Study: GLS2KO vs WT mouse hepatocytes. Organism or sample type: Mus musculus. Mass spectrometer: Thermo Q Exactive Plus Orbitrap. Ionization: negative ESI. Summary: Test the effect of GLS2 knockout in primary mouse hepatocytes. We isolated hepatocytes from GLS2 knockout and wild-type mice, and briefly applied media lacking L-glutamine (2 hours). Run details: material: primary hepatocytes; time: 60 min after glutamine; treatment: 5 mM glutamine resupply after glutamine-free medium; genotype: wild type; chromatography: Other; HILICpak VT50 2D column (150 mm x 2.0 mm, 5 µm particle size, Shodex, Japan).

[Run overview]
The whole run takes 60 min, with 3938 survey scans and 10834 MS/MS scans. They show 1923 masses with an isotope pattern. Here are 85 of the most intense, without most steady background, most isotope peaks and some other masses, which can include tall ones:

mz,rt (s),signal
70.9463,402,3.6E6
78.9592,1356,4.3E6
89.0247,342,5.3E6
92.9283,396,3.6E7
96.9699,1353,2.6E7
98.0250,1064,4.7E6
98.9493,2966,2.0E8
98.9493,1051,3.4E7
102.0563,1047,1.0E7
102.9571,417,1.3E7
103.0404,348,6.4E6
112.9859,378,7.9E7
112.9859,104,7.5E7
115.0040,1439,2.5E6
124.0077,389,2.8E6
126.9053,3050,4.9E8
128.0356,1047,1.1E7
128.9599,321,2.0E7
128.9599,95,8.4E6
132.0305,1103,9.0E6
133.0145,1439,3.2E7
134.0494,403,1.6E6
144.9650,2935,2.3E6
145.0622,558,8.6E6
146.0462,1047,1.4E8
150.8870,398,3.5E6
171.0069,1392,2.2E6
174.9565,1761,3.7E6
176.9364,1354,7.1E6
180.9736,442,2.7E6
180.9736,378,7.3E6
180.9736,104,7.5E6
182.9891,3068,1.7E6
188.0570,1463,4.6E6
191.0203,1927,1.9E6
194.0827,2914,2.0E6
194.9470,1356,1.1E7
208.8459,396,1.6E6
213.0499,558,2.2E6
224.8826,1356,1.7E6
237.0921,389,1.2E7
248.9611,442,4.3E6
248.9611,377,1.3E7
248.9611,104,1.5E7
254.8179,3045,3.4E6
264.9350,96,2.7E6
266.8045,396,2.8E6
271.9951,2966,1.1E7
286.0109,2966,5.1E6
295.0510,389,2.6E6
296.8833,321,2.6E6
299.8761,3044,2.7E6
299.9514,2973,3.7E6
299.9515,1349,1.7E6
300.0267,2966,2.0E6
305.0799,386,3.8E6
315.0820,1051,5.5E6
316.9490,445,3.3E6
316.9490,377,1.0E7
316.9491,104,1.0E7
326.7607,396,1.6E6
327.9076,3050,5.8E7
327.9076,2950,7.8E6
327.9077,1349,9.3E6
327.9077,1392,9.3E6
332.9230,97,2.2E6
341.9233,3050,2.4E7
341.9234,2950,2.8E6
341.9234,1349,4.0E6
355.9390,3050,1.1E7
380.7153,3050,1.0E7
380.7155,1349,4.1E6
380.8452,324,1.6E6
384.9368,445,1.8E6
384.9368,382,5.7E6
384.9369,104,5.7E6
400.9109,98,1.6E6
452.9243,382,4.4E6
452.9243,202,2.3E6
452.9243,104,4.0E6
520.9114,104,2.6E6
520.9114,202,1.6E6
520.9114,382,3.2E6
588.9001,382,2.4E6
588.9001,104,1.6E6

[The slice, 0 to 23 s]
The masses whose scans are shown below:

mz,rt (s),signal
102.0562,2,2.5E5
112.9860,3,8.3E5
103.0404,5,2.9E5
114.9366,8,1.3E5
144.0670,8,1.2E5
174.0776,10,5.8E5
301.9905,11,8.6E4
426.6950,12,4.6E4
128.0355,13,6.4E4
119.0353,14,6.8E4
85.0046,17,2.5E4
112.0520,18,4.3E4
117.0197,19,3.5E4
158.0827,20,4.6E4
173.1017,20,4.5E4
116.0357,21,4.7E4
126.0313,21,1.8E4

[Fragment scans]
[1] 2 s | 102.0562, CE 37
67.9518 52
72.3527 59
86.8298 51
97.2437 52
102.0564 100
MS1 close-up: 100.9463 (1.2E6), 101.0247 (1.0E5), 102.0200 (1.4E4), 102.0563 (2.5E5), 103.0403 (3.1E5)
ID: The ion is C4H8NO2-. This scan alone may not settle the call. Much of the strong signal is not assigned to this ion.

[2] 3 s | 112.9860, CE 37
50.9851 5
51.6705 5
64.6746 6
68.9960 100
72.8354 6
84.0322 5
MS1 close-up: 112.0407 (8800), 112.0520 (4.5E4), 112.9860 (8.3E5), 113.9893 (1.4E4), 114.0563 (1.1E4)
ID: Tentatively Trifluoroacetic acid, O=C(O)C(F)(F)F (C2HF3O2, [M-H]-). Confidence 0.60.
Assigned peaks:
  68.9960 = CF3- (loss of CO2)
Candidates for C2HF3O2 [M-H]-, with the chance of each:
  Trifluoroacetic acid, O=C(O)C(F)(F)F: 0.60
  2,2-difluoro-2-hydroxyacetyl fluoride, O=C(F)C(O)(F)F: 0.11
  3,3,4-trifluorodioxetane, FC1OOC1(F)F: 0.04
  something else: 0.25

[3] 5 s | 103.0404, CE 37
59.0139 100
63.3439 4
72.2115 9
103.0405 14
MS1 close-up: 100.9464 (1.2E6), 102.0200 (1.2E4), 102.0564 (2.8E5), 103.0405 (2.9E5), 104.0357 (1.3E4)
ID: The ion is C4H7O3-. This scan alone may not settle the call. Confidence 0.98.
Assigned peaks:
  103.0405 = C4H7O3- precursor
  59.0139 = C2H3O2- (loss of C2H4O)

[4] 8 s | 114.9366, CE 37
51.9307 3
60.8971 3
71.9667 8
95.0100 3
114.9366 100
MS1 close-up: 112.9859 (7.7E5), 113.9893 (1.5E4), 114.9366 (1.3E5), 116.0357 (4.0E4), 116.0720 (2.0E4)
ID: Likely inorganic or metal-containing ion. Confidence 0.65.

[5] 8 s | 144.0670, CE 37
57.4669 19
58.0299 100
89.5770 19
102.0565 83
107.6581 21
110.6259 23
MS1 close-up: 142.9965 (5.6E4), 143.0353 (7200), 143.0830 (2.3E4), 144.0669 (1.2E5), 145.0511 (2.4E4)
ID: Tentatively 4-acetamidobutanoate, CC(=O)NCCCC(=O)O (C6H11NO3, [M-H]-). Confidence 0.69.
Assigned peaks:
  102.0565 = C4H8NO2- (loss of C2H2O)
  58.0299 = C2H4NO- (loss of C4H6O2)
Candidates for C6H11NO3 [M-H]-, with the chance of each:
  4-acetamidobutanoate, CC(=O)NCCCC(=O)O: 0.69
  2-acetamidobutanoic acid, CCC(NC(C)=O)C(=O)O: 0.03
  3-acetamidobutanoic acid, CC(=O)NC(C)CC(=O)O: 0.03
  something else: 0.25

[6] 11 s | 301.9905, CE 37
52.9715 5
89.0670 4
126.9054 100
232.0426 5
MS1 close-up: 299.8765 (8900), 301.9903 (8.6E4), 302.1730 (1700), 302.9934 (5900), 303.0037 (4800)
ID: Likely inorganic or metal-containing ion. Confidence 0.65.

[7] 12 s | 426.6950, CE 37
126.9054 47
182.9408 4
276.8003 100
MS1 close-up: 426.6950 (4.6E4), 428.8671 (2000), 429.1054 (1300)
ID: Likely inorganic or metal-containing ion. Confidence 0.65.

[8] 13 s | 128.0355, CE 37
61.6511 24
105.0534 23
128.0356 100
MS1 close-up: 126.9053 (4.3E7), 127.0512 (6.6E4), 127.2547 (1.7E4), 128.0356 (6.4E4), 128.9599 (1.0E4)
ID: Tentative composition C5H6NO3-. This scan alone may not settle the call.

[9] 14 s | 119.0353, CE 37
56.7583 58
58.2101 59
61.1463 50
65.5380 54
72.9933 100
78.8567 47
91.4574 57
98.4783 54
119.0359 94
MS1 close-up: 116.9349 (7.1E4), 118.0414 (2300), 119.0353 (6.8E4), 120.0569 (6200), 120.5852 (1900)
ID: The ion is C4H7O4-. This scan alone may not settle the call. Much of the strong signal is not assigned to this ion.

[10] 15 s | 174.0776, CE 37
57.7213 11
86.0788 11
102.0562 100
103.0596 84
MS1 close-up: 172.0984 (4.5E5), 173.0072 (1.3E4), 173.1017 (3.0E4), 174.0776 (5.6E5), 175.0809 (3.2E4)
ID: Ion C7H12NO4-, likely [M-H]- of C7H13NO4; structure open. Much of the strong signal is not assigned to this ion.

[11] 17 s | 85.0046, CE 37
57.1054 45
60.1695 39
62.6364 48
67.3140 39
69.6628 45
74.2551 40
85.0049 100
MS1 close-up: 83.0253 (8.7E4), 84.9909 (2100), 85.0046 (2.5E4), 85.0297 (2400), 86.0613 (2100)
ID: The ion is C2HN2O2-. This scan alone may not settle the call. Much of the strong signal is not assigned to this ion.

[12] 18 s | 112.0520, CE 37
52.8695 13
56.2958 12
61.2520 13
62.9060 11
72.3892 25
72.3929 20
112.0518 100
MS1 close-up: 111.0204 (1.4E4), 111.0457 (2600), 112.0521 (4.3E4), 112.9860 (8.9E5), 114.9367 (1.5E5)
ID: Tentative composition C4H6N3O-. This scan alone may not settle the call.

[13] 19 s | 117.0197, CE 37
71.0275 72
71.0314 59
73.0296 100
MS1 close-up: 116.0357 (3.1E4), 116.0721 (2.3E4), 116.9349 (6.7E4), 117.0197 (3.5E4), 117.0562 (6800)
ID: The ion is C4H5O4-. The spectrum may be mixed.

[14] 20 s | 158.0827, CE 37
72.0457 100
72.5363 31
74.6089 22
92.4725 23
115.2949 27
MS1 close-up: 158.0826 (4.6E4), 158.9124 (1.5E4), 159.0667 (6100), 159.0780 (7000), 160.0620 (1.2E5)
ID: The ion is C7H12NO3-. This scan alone may not settle the call. Much of the strong signal is not assigned to this ion.

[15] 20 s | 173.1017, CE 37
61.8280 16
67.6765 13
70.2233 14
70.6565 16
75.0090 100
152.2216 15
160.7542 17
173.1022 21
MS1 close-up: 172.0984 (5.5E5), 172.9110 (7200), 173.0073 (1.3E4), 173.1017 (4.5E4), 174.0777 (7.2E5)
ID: Ion C8H14NO3-, likely [M-H]- of C8H15NO3; structure open. The selected precursor is its M+1 isotope peak. Confidence 0.91.

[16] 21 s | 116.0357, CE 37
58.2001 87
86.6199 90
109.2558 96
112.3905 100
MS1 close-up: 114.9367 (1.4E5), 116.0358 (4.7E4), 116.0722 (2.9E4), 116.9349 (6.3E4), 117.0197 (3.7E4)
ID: Tentative composition C4H6NO3-. This scan alone may not settle the call. Much of the strong signal is not assigned to this ion.

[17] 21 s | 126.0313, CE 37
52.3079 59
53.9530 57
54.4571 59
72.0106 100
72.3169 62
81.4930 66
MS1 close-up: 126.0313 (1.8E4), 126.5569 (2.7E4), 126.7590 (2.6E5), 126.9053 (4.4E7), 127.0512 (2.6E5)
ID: Tentative composition C4H4N3O2-. This scan alone may not settle the call. Much of the strong signal is not assigned to this ion. The spectrum may be mixed.

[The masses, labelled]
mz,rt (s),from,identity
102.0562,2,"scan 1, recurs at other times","probably C4H8NO2- (the spectrum may be mixed) (perhaps background, or a peak's tail)"
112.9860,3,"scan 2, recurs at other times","tentatively Trifluoroacetic acid, C2HF3O2 [M-H]-, usually a lab contaminant (perhaps background, or a peak's tail)"
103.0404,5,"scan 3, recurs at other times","probably C4H7O3- (perhaps background, or a peak's tail)"
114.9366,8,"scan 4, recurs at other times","probably an inorganic or metal-containing ion (perhaps background, or a peak's tail)"
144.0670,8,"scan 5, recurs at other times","tentatively 4-acetamidobutanoate, C6H11NO3 [M-H]- (perhaps background, or a peak's tail)"
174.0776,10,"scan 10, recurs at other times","probably C7H13NO4 [M-H]- (the spectrum may be mixed) (perhaps background, or a peak's tail)"
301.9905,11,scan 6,probably an inorganic or metal-containing ion
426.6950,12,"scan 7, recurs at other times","probably an inorganic or metal-containing ion (perhaps background, or a peak's tail)"
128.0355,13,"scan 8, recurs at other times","tentatively C5H6NO3- (perhaps background, or a peak's tail)"
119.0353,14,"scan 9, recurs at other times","probably C4H7O4- (the spectrum may be mixed) (perhaps background, or a peak's tail)"
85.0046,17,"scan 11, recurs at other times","probably C2HN2O2- (the spectrum may be mixed) (perhaps background, or a peak's tail)"
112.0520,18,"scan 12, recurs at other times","tentatively C4H6N3O- (perhaps background, or a peak's tail)"
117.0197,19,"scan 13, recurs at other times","probably C4H5O4- (the spectrum may be mixed) (perhaps background, or a peak's tail)"
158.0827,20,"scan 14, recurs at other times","probably C7H12NO3- (the spectrum may be mixed) (perhaps background, or a peak's tail)"
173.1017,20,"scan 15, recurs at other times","perhaps an isotope peak of C8H14NO3- (perhaps background, or a peak's tail)"
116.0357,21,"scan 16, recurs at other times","tentatively C4H6NO3- (the spectrum may be mixed) (perhaps background, or a peak's tail)"
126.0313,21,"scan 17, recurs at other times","tentatively C4H4N3O2- (the spectrum may be mixed) (perhaps background, or a peak's tail)"